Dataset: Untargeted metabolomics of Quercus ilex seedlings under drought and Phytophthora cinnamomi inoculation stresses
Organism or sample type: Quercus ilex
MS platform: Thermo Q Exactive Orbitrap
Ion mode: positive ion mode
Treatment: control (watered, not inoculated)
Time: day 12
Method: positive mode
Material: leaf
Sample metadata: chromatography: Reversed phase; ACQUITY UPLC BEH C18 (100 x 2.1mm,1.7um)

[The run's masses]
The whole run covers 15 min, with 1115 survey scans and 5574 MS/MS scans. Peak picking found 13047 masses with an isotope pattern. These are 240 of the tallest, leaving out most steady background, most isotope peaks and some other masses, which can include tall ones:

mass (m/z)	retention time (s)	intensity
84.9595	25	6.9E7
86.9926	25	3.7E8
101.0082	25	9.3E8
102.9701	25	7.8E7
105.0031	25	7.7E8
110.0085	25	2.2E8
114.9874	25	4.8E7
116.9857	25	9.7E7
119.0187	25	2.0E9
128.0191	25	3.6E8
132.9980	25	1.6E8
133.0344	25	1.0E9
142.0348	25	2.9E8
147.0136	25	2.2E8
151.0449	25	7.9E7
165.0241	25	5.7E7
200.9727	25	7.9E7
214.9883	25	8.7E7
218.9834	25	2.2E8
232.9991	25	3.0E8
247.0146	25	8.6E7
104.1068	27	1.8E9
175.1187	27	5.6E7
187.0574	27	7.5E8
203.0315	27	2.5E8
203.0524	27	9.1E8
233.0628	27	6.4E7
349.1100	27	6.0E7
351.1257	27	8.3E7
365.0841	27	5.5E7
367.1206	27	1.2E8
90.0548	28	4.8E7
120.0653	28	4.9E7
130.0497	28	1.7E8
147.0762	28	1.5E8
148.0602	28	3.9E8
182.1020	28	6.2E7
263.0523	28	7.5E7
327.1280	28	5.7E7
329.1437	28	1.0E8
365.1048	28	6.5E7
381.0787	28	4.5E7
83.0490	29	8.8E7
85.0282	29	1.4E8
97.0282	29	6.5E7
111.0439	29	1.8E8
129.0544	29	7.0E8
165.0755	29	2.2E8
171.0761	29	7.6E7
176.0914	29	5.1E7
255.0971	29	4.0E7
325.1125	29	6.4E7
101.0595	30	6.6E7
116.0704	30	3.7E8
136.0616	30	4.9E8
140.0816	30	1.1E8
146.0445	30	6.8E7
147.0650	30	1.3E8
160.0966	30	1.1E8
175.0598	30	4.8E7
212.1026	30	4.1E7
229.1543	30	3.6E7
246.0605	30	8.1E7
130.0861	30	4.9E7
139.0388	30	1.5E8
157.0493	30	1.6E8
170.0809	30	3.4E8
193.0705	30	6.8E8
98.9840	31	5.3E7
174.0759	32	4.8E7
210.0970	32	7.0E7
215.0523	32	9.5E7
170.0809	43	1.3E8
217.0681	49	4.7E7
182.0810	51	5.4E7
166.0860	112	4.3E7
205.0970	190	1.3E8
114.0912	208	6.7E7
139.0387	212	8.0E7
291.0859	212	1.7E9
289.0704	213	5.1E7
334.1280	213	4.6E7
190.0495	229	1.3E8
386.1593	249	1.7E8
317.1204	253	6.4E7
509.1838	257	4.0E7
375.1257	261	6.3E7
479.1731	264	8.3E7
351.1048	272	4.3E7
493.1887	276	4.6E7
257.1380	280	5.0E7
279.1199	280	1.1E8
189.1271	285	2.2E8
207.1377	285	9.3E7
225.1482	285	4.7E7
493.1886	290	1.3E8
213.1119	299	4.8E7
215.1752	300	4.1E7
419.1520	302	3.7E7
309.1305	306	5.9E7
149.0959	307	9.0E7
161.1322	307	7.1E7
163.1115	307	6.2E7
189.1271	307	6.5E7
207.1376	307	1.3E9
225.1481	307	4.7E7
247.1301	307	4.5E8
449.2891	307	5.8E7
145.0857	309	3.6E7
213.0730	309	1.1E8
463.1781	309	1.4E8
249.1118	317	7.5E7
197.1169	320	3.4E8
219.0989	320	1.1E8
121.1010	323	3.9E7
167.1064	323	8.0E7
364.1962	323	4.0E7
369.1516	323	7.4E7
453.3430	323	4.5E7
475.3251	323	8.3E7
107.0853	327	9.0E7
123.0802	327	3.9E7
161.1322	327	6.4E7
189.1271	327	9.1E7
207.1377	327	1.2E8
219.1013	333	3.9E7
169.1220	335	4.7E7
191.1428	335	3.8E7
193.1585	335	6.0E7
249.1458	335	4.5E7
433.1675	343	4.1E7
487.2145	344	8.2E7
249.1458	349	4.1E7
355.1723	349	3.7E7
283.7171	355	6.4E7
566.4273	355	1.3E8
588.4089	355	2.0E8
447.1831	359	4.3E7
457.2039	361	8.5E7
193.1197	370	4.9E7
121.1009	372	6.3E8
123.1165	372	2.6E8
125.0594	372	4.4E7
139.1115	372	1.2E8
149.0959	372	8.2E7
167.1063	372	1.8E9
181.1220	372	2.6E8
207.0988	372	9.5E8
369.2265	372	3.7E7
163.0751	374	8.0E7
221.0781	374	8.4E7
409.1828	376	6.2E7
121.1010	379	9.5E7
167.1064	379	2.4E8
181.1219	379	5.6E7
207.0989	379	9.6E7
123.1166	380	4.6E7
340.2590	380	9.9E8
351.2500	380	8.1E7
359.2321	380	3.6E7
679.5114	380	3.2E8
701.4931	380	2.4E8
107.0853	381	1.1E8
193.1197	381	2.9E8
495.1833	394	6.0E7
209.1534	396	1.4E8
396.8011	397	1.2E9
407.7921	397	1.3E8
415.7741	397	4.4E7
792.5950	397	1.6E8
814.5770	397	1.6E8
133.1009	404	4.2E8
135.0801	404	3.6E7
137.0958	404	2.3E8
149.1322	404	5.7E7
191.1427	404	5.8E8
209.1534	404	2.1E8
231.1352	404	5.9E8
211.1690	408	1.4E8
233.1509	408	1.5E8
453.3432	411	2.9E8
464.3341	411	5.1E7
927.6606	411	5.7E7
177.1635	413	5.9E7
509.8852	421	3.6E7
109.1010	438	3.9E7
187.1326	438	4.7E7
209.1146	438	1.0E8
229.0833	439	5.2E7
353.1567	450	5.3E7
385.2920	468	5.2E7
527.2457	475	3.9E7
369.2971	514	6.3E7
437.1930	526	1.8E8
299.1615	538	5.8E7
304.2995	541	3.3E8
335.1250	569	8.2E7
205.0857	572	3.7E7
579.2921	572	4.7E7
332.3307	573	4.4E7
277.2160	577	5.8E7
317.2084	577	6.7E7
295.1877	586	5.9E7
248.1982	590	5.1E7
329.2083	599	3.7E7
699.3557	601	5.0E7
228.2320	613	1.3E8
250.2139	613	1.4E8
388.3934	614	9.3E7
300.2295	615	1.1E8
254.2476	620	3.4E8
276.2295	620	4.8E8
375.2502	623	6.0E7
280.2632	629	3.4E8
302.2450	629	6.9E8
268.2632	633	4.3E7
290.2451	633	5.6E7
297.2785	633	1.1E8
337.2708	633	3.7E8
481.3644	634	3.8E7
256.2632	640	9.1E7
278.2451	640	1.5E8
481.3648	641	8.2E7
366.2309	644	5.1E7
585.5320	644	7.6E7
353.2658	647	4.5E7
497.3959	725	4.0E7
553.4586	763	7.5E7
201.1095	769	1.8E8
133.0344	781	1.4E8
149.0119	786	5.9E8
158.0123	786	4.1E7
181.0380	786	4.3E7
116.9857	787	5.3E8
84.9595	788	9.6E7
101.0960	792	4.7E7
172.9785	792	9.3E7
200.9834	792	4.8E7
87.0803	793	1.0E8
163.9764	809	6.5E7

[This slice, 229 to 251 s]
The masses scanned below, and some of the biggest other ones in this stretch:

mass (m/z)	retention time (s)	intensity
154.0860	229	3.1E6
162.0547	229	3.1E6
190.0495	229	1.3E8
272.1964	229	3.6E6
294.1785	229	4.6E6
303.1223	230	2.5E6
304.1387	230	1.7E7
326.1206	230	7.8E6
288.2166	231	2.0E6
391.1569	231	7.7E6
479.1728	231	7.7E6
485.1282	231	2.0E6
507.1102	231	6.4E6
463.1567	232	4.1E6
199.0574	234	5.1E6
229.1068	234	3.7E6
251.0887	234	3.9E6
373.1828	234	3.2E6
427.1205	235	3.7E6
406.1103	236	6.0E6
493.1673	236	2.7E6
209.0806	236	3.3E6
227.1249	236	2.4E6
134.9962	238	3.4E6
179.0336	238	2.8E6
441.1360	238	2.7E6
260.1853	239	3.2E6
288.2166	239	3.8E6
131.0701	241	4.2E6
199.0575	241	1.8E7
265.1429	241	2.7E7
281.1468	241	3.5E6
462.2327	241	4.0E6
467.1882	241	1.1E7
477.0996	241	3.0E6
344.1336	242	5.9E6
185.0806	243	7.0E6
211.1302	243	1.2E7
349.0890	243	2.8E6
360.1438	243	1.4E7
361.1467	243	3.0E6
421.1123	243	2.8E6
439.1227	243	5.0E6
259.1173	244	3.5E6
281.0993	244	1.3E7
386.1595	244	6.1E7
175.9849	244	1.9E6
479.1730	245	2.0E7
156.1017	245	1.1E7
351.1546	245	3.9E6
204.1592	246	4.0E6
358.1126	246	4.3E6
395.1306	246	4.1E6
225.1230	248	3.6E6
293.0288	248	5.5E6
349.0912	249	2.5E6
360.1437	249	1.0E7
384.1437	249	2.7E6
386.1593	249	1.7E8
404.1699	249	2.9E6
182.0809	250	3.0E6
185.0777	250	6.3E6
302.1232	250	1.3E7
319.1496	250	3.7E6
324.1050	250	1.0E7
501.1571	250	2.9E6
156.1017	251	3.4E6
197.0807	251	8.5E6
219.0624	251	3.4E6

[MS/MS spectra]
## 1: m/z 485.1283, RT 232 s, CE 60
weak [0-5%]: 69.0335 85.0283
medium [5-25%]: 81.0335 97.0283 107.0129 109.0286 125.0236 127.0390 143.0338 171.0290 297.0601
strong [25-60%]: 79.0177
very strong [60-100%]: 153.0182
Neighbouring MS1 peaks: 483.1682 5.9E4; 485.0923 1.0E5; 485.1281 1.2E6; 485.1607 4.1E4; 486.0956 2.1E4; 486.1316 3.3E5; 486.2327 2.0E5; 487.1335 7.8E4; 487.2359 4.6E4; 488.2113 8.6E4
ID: Tentatively COc1cc(O)cc(OC)c1OC1OC(COC(=O)c2cc(O)c(O)c(O)c2)C(O)C(O)C1O or a related isomer (C21H24O13, [M+H]+). Class: Organooxygen compounds.
Peak formulas, by exact mass: 69.0335 C4H5O+ | 79.0177 C5H3O+ | 81.0335 C5H5O+ | 85.0283 C4H5O2+ | 97.0283 C5H5O2+ | 109.0286 C6H5O2+ | 125.0236 C6H5O3+ | 127.0390 C6H7O3+ | 143.0338 C6H7O4+ | 153.0182 C7H5O4+ | 171.0290 C7H7O5+ | 297.0601 C13H13O8+

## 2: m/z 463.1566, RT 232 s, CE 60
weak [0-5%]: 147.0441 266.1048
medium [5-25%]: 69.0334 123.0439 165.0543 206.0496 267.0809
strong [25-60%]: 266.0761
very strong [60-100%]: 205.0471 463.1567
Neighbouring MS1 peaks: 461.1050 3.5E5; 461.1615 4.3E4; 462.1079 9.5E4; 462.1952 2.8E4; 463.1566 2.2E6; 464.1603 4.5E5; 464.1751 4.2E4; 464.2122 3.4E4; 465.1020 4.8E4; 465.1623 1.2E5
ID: Likely COc1cc(C(O)C(CO)Oc2c(OC)cc(C(O)C(O)CO)cc2OC)ccc1O (C21H28O10, [M+Na]+).
Peak formulas, by exact mass: 69.0334 C4H5O+ | 123.0439 C7H7O2+ | 165.0543 C9H9O3+ | 205.0471 C9H10NaO4+ | 266.0761 C11H15NaO6+• | 463.1567 C21H28NaO10+ (precursor)
Ranked candidates for C21H28O10 [M+Na]+: COc1cc(C(O)C(CO)Oc2c(OC)cc(C(O)C(O)CO)cc2OC)ccc1O, p=0.70 | other, p=0.30

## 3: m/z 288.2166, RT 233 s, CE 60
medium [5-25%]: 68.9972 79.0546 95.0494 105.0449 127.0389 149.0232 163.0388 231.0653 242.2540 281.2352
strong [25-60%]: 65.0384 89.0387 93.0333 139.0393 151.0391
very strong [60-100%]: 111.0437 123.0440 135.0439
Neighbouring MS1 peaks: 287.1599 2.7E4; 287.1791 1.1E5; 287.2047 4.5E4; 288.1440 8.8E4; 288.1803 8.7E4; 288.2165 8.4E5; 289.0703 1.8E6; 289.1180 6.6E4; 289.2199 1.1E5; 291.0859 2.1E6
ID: Small ions: 105.0449 C6H5N2+, 79.0546 C6H7+, 65.0384 C5H5+.

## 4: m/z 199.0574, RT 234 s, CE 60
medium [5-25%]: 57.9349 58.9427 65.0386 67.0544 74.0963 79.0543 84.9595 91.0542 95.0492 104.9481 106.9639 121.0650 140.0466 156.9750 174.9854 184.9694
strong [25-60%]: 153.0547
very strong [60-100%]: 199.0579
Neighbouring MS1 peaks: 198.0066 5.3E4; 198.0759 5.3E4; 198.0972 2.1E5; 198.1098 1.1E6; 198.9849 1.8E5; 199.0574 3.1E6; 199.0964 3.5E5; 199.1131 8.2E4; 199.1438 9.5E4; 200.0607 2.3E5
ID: Tentative composition C7H12NaO5+.

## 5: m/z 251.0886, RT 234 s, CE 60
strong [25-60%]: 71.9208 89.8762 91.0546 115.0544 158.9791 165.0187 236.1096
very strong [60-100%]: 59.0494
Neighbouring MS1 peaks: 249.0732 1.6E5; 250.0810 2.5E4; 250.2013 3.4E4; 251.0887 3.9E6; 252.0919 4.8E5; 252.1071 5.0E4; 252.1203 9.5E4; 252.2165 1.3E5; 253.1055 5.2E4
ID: Composition C11H16NaO5+; not identified further. Another ion of the same compound would help confirm this.

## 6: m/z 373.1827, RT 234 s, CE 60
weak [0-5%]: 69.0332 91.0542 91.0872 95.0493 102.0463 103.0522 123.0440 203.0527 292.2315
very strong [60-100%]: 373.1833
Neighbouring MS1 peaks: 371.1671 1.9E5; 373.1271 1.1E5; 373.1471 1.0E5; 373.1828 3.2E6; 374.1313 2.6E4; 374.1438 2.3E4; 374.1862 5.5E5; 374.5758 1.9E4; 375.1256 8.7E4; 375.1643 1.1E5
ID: Likely formula C16H30O8 ([M+Na]+, ion C16H30NaO8+). A better scan would help confirm this.
Peak formulas, by exact mass: 69.0332 C4H5O+ | 91.0542 C7H7+ | 95.0493 C6H7O+ | 102.0463 C8H6+• | 123.0440 C7H7O2+ | 203.0527 C6H12NaO6+ | 373.1833 C16H30NaO8+ (precursor)

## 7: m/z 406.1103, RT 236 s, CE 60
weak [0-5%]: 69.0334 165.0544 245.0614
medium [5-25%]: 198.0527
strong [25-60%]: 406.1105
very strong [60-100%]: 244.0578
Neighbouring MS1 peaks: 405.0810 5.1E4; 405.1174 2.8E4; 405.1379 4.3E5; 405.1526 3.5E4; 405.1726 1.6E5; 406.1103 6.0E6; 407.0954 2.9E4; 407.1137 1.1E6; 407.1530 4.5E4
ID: Likely formula C17H21NO9 ([M+Na]+, ion C17H21NNaO9+).
Peak formulas, by exact mass: 69.0334 C4H5O+ | 165.0544 C9H9O3+ | 198.0527 C10H9NNaO2+ | 244.0578 C11H11NNaO4+ | 406.1105 C17H21NNaO9+ (precursor)

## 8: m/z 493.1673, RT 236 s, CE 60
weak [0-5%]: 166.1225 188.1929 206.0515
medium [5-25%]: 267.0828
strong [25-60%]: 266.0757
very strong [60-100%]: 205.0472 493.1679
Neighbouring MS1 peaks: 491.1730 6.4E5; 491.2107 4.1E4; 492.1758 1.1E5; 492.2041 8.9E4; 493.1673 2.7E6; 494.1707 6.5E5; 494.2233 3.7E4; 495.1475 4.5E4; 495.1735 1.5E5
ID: Likely formula C22H30O11 ([M+Na]+, ion C22H30NaO11+).
Peak formulas, by exact mass: 205.0472 C9H10NaO4+ | 266.0757 C11H15NaO6+• | 267.0828 C11H16NaO6+ | 493.1679 C22H30NaO11+ (precursor)
Ranked candidates for C22H30O11 [M+Na]+: COc1cc(C(O)C(CO)Oc2c(OC)cc(C(O)C(O)CO)cc2OC)cc(OC)c1O (in silico), p=0.18 | other, p=0.82

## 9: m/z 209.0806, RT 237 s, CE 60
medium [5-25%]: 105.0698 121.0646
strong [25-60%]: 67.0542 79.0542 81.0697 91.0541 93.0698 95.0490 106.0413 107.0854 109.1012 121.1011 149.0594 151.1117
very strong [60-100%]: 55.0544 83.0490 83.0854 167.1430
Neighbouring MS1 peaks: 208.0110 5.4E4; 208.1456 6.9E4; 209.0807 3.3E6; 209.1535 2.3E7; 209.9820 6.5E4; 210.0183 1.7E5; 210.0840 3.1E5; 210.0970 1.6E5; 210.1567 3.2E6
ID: Composition C11H13O4+; not identified further.
Peak formulas, by exact mass: 55.0544 C4H7+ | 67.0542 C5H7+ | 79.0542 C6H7+ | 81.0697 C6H9+ | 83.0490 C5H7O+ | 91.0541 C7H7+ | 93.0698 C7H9+ | 95.0490 C6H7O+ | 105.0698 C8H9+ | 106.0413 C7H6O+• | 107.0854 C8H11+ | 109.1012 C8H13+ | 121.0646 C8H9O+ | 121.1011 C9H13+ | 149.0594 C9H9O2+

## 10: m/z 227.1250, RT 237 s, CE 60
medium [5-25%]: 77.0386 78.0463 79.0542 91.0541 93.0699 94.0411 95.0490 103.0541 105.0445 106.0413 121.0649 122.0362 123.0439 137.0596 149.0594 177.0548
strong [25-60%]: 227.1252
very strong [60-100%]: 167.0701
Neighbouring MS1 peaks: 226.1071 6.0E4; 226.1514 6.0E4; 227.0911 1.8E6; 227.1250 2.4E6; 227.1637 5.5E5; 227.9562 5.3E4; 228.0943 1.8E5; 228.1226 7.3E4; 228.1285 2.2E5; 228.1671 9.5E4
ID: Composition C10H20NaO4+; not identified further. Another ion of the same compound would help confirm this. The spectrum may be mixed.

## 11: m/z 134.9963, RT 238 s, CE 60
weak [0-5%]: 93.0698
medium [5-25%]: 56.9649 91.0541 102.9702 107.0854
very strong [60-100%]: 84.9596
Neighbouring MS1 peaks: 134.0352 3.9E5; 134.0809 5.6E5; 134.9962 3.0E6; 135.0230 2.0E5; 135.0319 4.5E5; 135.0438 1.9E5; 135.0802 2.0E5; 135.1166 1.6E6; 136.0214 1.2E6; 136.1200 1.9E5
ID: Likely calcium adduct ion: CaC2H7O4+. The spectrum may be mixed.

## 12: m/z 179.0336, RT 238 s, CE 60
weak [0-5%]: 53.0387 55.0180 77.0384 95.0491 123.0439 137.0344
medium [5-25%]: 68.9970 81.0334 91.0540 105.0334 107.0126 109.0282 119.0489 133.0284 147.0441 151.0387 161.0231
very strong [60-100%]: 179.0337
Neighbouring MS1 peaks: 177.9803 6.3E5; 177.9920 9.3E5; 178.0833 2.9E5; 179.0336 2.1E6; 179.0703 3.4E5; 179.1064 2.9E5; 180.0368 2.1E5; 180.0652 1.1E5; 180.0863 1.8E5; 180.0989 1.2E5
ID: Composition C9H7O4+; not identified further.
Peak formulas, by exact mass: 55.0180 C3H3O+ | 68.9970 C3HO2+ | 77.0384 C6H5+ | 81.0334 C5H5O+ | 91.0540 C7H7+ | 95.0491 C6H7O+ | 105.0334 C7H5O+ | 109.0282 C6H5O2+ | 123.0439 C7H7O2+ | 133.0284 C8H5O2+ | 151.0387 C8H7O3+ | 161.0231 C9H5O3+ | 179.0337 C9H7O4+ (precursor)

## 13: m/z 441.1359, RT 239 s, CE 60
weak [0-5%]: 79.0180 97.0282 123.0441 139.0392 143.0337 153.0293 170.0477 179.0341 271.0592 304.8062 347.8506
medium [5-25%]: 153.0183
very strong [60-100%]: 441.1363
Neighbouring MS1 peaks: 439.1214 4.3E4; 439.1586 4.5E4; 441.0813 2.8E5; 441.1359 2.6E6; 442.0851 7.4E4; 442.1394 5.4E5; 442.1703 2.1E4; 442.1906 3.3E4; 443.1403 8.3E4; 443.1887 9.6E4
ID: Formula candidates: C16H21N6O9+ 0.65. Top candidate: [M+H]+ of C16H20N6O9. Under C16H21N6O9+: peaks explained: 153.0293 C6H5N2O3+, 153.0183 C7H5O4+, 143.0337 C6H7O4+, 139.0392 C7H7O3+, 123.0441 C7H7O2+, 97.0282 C5H5O2+, 79.0180 C5H3O+.

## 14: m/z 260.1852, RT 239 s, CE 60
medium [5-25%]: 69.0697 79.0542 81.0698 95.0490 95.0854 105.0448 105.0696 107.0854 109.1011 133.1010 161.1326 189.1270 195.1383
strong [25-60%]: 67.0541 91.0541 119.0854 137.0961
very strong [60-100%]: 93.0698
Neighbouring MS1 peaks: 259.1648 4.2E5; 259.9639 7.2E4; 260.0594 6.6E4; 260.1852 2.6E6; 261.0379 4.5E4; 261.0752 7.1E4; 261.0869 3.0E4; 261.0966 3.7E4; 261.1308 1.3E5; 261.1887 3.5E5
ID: Likely formula C13H22O4 ([M+NH4]+, ion C13H26NO4+).
Peak formulas, by exact mass: 67.0541 C5H7+ | 69.0697 C5H9+ | 79.0542 C6H7+ | 81.0698 C6H9+ | 91.0541 C7H7+ | 93.0698 C7H9+ | 95.0490 C6H7O+ | 95.0854 C7H11+ | 105.0696 C8H9+ | 107.0854 C8H11+ | 109.1011 C8H13+ | 119.0854 C9H11+ | 133.1010 C10H13+ | 137.0961 C9H13O+ | 161.1326 C12H17+ | 189.1270 C13H17O+ | 195.1383 C12H19O2+

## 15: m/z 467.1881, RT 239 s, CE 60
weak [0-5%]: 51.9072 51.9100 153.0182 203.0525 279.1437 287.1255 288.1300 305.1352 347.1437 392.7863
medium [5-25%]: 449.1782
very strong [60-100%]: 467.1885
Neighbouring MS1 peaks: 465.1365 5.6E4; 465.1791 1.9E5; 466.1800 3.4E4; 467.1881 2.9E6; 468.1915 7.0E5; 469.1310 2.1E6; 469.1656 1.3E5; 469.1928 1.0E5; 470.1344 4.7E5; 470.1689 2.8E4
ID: Likely formula C21H32O10 ([M+Na]+, ion C21H32NaO10+).
Peak formulas, by exact mass: 153.0182 C7H5O4+ | 203.0525 C6H12NaO6+ | 279.1437 C12H23O7+ | 287.1255 C15H20NaO4+ | 305.1352 C15H22NaO5+ | 449.1782 C21H30NaO9+ | 467.1885 C21H32NaO10+ (precursor)

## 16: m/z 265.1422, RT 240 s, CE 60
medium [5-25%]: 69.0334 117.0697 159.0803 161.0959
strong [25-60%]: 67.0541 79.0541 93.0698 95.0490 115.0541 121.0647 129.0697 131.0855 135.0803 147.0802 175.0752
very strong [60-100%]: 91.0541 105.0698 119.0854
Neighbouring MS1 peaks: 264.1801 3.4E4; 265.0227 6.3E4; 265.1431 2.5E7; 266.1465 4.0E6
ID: Composition C15H21O4+; not identified further. A better scan would help confirm this.
Peak formulas, by exact mass: 67.0541 C5H7+ | 69.0334 C4H5O+ | 79.0541 C6H7+ | 91.0541 C7H7+ | 93.0698 C7H9+ | 95.0490 C6H7O+ | 105.0698 C8H9+ | 115.0541 C9H7+ | 117.0697 C9H9+ | 119.0854 C9H11+ | 121.0647 C8H9O+ | 129.0697 C10H9+ | 131.0855 C10H11+ | 135.0803 C9H11O+ | 147.0802 C10H11O+ | 159.0803 C11H11O+ | 161.0959 C11H13O+ | 175.0752 C11H11O2+

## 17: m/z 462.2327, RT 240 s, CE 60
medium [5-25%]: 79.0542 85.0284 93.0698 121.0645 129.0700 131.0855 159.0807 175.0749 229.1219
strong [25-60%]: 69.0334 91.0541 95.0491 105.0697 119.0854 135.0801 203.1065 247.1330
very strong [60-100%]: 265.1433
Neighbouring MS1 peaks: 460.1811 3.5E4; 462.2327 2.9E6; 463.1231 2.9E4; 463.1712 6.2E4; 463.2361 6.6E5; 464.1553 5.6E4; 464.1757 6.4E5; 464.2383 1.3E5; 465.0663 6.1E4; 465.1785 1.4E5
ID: Comes out with scan 15, and together they fit one molecule, C21H32O10, as [M+Na]+ there and [M+NH4]+ here. That would make the ion C21H36NO10+.
Peak formulas, by exact mass: 69.0334 C4H5O+ | 79.0542 C6H7+ | 85.0284 C4H5O2+ | 91.0541 C7H7+ | 93.0698 C7H9+ | 95.0491 C6H7O+ | 105.0697 C8H9+ | 119.0854 C9H11+ | 121.0645 C8H9O+ | 129.0700 C10H9+ | 131.0855 C10H11+ | 135.0801 C9H11O+ | 159.0807 C11H11O+ | 175.0749 C11H11O2+ | 203.1065 C13H15O2+ | 229.1219 C15H17O2+ | 247.1330 C15H19O3+ | 265.1433 C15H21O4+

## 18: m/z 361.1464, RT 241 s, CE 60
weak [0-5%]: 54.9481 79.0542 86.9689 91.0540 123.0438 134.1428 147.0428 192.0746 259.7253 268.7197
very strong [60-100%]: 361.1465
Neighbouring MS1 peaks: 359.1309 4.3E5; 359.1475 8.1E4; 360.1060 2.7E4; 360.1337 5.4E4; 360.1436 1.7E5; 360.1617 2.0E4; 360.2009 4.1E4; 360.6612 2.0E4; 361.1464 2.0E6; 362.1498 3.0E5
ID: Tentative composition C19H22NO6+. The selected precursor is its M+1 isotope peak.

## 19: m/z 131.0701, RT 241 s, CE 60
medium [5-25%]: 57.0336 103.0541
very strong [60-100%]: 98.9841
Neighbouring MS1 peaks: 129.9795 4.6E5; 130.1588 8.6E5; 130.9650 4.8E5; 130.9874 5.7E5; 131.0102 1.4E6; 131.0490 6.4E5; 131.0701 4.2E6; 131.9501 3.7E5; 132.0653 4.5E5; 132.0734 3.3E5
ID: Likely formula C6H10O3 ([M+H]+, ion C6H11O3+). Much of the strong signal is not assigned to this ion.

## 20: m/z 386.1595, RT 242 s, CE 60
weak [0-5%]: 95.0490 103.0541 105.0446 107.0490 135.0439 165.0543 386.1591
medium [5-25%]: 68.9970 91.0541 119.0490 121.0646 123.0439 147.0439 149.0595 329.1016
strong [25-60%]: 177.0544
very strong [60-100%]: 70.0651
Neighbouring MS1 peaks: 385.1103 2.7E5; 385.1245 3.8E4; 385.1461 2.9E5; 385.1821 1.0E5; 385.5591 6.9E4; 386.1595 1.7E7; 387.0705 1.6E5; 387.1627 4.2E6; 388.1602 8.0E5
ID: Composition C21H24NO6+; not identified further. Another ion of the same compound would help confirm this.
Peak formulas, by exact mass: 68.9970 C3HO2+ | 70.0651 C4H8N+ | 91.0541 C7H7+ | 95.0490 C6H7O+ | 119.0490 C8H7O+ | 121.0646 C8H9O+ | 123.0439 C7H7O2+ | 147.0439 C9H7O2+ | 149.0595 C9H9O2+ | 177.0544 C10H9O3+ | 329.1016 C18H17O6+ | 386.1591 C21H24NO6+ (precursor)

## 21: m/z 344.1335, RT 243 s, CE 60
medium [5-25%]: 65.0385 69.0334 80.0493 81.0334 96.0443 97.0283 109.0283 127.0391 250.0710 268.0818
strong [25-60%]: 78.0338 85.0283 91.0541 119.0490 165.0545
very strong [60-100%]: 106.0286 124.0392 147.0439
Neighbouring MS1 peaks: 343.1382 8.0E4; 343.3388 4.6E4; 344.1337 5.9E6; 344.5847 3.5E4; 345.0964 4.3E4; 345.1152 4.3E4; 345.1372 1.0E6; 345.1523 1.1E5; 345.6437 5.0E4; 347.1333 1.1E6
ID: Composition C15H22NO8+; not identified further.
Peak formulas, by exact mass: 65.0385 C5H5+ | 69.0334 C4H5O+ | 81.0334 C5H5O+ | 85.0283 C4H5O2+ | 91.0541 C7H7+ | 97.0283 C5H5O2+ | 109.0283 C6H5O2+ | 119.0490 C8H7O+ | 127.0391 C6H7O3+ | 147.0439 C9H7O2+ | 165.0545 C9H9O3+ | 250.0710 C12H12NO5+ | 268.0818 C12H14NO6+

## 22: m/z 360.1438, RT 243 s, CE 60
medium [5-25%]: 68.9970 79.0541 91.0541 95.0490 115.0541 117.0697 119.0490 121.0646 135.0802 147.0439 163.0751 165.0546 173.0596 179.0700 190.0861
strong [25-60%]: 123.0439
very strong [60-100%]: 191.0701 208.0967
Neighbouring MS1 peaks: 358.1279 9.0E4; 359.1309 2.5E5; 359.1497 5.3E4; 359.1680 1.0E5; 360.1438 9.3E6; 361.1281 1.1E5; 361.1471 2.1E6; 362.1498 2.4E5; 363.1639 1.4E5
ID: Composition C19H22NO6+; not identified further. Class: Flavonoids.
Peak formulas, by exact mass: 68.9970 C3HO2+ | 79.0541 C6H7+ | 91.0541 C7H7+ | 95.0490 C6H7O+ | 115.0541 C9H7+ | 117.0697 C9H9+ | 119.0490 C8H7O+ | 121.0646 C8H9O+ | 123.0439 C7H7O2+ | 135.0802 C9H11O+ | 147.0439 C9H7O2+ | 163.0751 C10H11O2+ | 165.0546 C9H9O3+ | 173.0596 C11H9O2+ | 179.0700 C10H11O3+ | 190.0861 C11H12NO2+ | 191.0701 C11H11O3+ | 208.0967 C11H14NO3+

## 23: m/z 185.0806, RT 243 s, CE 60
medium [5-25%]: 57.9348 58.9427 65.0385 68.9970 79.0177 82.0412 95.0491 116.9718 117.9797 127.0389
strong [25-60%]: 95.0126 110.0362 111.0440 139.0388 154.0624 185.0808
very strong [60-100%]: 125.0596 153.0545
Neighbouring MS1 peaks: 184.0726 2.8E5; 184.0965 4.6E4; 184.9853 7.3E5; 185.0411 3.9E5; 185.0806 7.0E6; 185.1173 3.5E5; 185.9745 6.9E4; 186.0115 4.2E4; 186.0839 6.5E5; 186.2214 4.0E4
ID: Likely formula C9H12O4 ([M+H]+, ion C9H13O4+). Class: Phenols.
Peak formulas, by exact mass: 65.0385 C5H5+ | 68.9970 C3HO2+ | 79.0177 C5H3O+ | 95.0126 C5H3O2+ | 95.0491 C6H7O+ | 110.0362 C6H6O2+• | 111.0440 C6H7O2+ | 125.0596 C7H9O2+ | 127.0389 C6H7O3+ | 139.0388 C7H7O3+ | 153.0545 C8H9O3+ | 154.0624 C8H10O3+• | 185.0808 C9H13O4+ (precursor)
Ranked candidates for C9H12O4 [M+H]+: 3,4,5-Trimethoxyphenol, COc1cc(O)cc(OC)c1OC, p=0.18 | 2,4,5-trimethoxyphenol, COc1cc(OC)c(OC)cc1O, p=0.06 | 2,3,5-trimethoxyphenol, COc1cc(O)c(OC)c(OC)c1, p=0.06 | other, p=0.70

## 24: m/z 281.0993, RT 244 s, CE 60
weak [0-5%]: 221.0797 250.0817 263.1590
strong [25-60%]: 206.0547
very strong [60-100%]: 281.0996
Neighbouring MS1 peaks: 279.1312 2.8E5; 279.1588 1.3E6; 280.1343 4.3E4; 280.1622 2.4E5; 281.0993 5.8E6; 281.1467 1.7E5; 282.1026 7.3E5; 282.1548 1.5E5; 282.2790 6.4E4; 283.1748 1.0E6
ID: Likely formula C12H18O6 ([M+Na]+, ion C12H18NaO6+).
Peak formulas, by exact mass: 206.0547 C9H11NaO4+• | 281.0996 C12H18NaO6+ (precursor)
Ranked candidates for C12H18O6 [M+Na]+: 3-[4-(hydroxymethyl)-2,6-dimethoxyphenoxy]propane-1,2-diol, COc1cc(CO)cc(OC)c1OCC(O)CO, p=0.12 | 3-(3,4,5-trimethoxyphenoxy)propane-1,2-diol, COc1cc(OCC(O)CO)cc(OC)c1OC, p=0.04 | other, p=0.84

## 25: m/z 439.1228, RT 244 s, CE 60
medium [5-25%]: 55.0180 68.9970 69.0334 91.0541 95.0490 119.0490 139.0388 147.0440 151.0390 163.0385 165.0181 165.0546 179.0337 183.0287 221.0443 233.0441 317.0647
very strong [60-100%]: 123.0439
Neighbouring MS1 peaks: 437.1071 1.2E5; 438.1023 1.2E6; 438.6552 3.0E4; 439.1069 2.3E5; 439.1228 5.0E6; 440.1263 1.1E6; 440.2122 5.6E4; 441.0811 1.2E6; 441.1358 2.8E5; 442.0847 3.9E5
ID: Likely formula C20H22O11 ([M+H]+, ion C20H23O11+).
Peak formulas, by exact mass: 55.0180 C3H3O+ | 68.9970 C3HO2+ | 69.0334 C4H5O+ | 91.0541 C7H7+ | 95.0490 C6H7O+ | 119.0490 C8H7O+ | 123.0439 C7H7O2+ | 139.0388 C7H7O3+ | 147.0440 C9H7O2+ | 151.0390 C8H7O3+ | 163.0385 C9H7O3+ | 165.0181 C8H5O4+ | 165.0546 C9H9O3+ | 179.0337 C9H7O4+ | 183.0287 C8H7O5+ | 221.0443 C11H9O5+ | 233.0441 C12H9O5+ | 317.0647 C16H13O7+

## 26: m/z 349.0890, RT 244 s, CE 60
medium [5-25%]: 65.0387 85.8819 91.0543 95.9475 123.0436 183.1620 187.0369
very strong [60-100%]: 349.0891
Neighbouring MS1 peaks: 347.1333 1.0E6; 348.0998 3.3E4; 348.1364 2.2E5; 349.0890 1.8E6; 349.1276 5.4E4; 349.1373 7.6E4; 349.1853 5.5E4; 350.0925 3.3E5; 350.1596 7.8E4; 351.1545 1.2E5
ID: Likely formula C15H18O8 ([M+Na]+, ion C15H18NaO8+). Class: Organooxygen compounds. Another ion of the same compound would help confirm this.
Peak formulas, by exact mass: 65.0387 C5H5+ | 91.0543 C7H7+ | 123.0436 C7H7O2+ | 187.0369 C9H8NaO3+ | 349.0891 C15H18NaO8+ (precursor)

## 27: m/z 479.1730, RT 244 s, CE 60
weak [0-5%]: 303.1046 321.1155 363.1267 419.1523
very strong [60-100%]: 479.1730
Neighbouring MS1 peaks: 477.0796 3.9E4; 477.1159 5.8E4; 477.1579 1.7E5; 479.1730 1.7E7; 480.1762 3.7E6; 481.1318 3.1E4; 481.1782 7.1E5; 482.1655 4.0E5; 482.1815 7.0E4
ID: Likely formula C18H32O13 ([M+Na]+, ion C18H32NaO13+).
Peak formulas, by exact mass: 303.1046 C11H20NaO8+ | 321.1155 C11H22NaO9+ | 363.1267 C13H24NaO10+ | 419.1523 C16H28NaO11+ | 479.1730 C18H32NaO13+ (precursor)

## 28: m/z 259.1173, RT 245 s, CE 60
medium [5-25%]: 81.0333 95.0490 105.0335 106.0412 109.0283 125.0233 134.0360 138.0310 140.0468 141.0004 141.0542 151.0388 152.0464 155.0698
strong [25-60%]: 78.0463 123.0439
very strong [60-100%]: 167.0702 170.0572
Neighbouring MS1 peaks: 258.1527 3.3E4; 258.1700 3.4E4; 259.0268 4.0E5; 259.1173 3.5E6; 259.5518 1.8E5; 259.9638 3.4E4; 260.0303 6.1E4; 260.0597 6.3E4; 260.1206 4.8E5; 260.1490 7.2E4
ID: Elutes with scan 24, and the two masses fit one molecule, C12H18O6, as [M+Na]+ there and [M+H]+ here. The ion is then C12H19O6+.
Peak formulas, by exact mass: 78.0463 C6H6+• | 81.0333 C5H5O+ | 95.0490 C6H7O+ | 105.0335 C7H5O+ | 106.0412 C7H6O+• | 109.0283 C6H5O2+ | 123.0439 C7H7O2+ | 125.0233 C6H5O3+ | 134.0360 C8H6O2+• | 138.0310 C7H6O3+• | 140.0468 C7H8O3+• | 141.0542 C7H9O3+ | 155.0698 C8H11O3+ | 167.0702 C9H11O3+ | 170.0572 C8H10O4+•
Ranked candidates for C12H18O6 [M+H]+: 3-[4-(hydroxymethyl)-2,6-dimethoxyphenoxy]propane-1,2-diol, COc1cc(CO)cc(OC)c1OCC(O)CO, p=0.28 | [4-methoxy-3,5-bis(methoxymethoxy)phenyl]methanol, COCOc1cc(CO)cc(OCOC)c1OC, p=0.04 | COc1cc(CO)cc(OC)c1OC(CO)CO (in silico), p=0.03 | other, p=0.65

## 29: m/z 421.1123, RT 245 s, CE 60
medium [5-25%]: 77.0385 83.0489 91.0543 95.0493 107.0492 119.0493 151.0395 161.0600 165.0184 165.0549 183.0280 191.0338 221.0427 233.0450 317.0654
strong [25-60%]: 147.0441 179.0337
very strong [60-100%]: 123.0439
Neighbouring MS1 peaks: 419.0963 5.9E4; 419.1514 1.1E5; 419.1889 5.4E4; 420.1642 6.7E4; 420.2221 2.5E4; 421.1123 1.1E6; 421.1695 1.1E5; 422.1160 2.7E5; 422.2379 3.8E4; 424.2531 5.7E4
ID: Elutes with scan 25, and together they fit one molecule, C20H22O11, as [M+H]+ there and [M+H-H2O]+ here. That would make the ion C20H21O10+.
Peak formulas, by exact mass: 77.0385 C6H5+ | 83.0489 C5H7O+ | 91.0543 C7H7+ | 95.0493 C6H7O+ | 107.0492 C7H7O+ | 119.0493 C8H7O+ | 123.0439 C7H7O2+ | 147.0441 C9H7O2+ | 151.0395 C8H7O3+ | 161.0600 C10H9O2+ | 165.0184 C8H5O4+ | 165.0549 C9H9O3+ | 179.0337 C9H7O4+ | 183.0280 C8H7O5+ | 191.0338 C10H7O4+ | 233.0450 C12H9O5+ | 317.0654 C16H13O7+

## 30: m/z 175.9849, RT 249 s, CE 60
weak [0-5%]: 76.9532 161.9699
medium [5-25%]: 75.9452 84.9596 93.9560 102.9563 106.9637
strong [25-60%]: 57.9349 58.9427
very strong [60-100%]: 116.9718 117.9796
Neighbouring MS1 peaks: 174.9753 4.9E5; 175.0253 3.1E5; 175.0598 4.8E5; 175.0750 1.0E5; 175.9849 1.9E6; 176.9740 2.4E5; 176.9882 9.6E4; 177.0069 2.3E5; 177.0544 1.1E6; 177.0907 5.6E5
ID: Likely inorganic or metal-containing ion.

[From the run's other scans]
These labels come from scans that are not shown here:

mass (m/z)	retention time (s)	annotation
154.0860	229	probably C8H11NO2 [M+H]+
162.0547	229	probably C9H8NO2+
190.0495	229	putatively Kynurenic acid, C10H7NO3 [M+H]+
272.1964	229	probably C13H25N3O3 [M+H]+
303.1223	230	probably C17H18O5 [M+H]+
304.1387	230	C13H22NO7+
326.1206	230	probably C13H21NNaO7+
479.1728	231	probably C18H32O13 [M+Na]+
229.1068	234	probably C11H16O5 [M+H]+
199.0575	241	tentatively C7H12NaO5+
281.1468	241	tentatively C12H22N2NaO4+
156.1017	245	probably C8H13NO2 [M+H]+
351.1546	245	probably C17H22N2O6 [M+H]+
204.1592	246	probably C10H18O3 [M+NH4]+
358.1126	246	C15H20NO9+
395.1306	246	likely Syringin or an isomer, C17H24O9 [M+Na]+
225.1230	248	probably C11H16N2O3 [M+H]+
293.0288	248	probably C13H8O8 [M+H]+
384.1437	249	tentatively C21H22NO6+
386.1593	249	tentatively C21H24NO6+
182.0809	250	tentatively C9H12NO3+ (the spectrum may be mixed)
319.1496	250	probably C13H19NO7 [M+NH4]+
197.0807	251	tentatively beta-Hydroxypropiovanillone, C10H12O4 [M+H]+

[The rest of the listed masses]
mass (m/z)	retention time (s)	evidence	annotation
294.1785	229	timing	probably [M+Na]+ of the molecule that gives 272.1964 (C13H25N3O3)
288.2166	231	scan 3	not assigned
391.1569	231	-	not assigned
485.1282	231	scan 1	tentatively COc1cc(O)cc(OC)c1OC1OC(COC(=O)c2cc(O)c(O)c(O)c2)C(O)C(O)C1O or an isomer, C21H24O13 [M+H]+
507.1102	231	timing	probably [M+Na]+ of the molecule that gives 485.1282 (C21H24O13)
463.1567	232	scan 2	likely COc1cc(C(O)C(CO)Oc2c(OC)cc(C(O)C(O)CO)cc2OC)ccc1O, C21H28O10 [M+Na]+
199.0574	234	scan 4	tentatively C7H12NaO5+
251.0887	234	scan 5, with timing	probably [M+Na]+ of the molecule that gives 229.1068 (C11H16O5)
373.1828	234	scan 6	probably C16H30O8 [M+Na]+
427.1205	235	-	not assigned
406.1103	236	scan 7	probably C17H21NO9 [M+Na]+
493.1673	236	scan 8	probably C22H30O11 [M+Na]+
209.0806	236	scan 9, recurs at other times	C11H13O4+ (perhaps background, or a peak's tail)
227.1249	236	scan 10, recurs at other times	probably C10H20NaO4+ (the spectrum may be mixed) (perhaps background, or a peak's tail)
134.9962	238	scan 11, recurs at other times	probably a calcium adduct ion (perhaps background, or a peak's tail)
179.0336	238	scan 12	C9H7O4+
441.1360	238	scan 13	not assigned
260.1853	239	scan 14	probably C13H22O4 [M+NH4]+
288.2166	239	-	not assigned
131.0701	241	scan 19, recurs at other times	probably C6H10O3 [M+H]+ (the spectrum may be mixed) (perhaps background, or a peak's tail)
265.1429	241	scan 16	probably C15H21O4+
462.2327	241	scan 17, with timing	probably [M+NH4]+ of the molecule that gives 467.1882 (C21H32O10)
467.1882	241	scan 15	probably C21H32O10 [M+Na]+
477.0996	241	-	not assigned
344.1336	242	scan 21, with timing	probably [M+NH4]+ of the molecule that gives 349.0890 (C15H18O8)
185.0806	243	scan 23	probably C9H12O4 [M+H]+
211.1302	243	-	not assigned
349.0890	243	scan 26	probably C15H18O8 [M+Na]+
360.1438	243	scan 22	C19H22NO6+
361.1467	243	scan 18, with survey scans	probably an isotope peak of 360.1438
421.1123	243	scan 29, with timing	probably [M+H-H2O]+ of the molecule that gives 439.1227 (C20H22O11)
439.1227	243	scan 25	probably C20H22O11 [M+H]+
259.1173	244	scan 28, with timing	probably [M+H]+ of the molecule that gives 281.0993 (C12H18O6)
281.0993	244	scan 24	probably C12H18O6 [M+Na]+
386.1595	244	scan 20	probably C21H24NO6+
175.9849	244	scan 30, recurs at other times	probably an inorganic or metal-containing ion (perhaps background, or a peak's tail)
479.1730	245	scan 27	probably C18H32O13 [M+Na]+
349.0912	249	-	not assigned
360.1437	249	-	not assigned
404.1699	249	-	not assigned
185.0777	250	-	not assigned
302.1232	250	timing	probably [M+H]+ of the molecule that gives 319.1496 (C13H19NO7)
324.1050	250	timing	probably [M+Na]+ of the molecule that gives 319.1496 (C13H19NO7)
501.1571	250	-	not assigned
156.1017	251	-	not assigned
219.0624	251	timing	probably [M+Na]+ of the molecule that gives 197.0807 (tentatively beta-Hydroxypropiovanillone)

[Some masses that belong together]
- At 229 s, 2 masses probably come from one molecule, C13H25N3O3: 272.1964 [M+H]+ and 294.1785 [M+Na]+.
- At 231 s, 2 masses probably come from one molecule, tentatively COc1cc(O)cc(OC)c1OC1OC(COC(=O)c2cc(O)c(O)c(O)c2)C(O)C(O)C1O or an isomer (C21H24O13): 485.1282 [M+H]+ and 507.1102 [M+Na]+.
- At 234 s, 2 masses probably come from one molecule, C11H16O5: 229.1068 [M+H]+ and 251.0887 [M+Na]+.
- At 241 s, 2 masses probably come from one molecule, C21H32O10: 467.1882 [M+Na]+ and 462.2327 [M+NH4]+.
- At 243 s, 2 masses probably come from one molecule, C20H22O11: 439.1227 [M+H]+ and 421.1123 [M+H-H2O]+.
- At 243 s, 2 masses probably come from one molecule, C15H18O8: 349.0890 [M+Na]+ and 344.1336 [M+NH4]+.
- At 244 s, 2 masses probably come from one molecule, C12H18O6: 281.0993 [M+Na]+ and 259.1173 [M+H]+.
- At 250 s, 3 masses probably come from one molecule, C13H19NO7: 319.1496 [M+NH4]+, 302.1232 [M+H]+ and 324.1050 [M+Na]+.
- At 251 s, 2 masses probably come from one molecule, tentatively beta-Hydroxypropiovanillone (C10H12O4): 197.0807 [M+H]+ and 219.0624 [M+Na]+.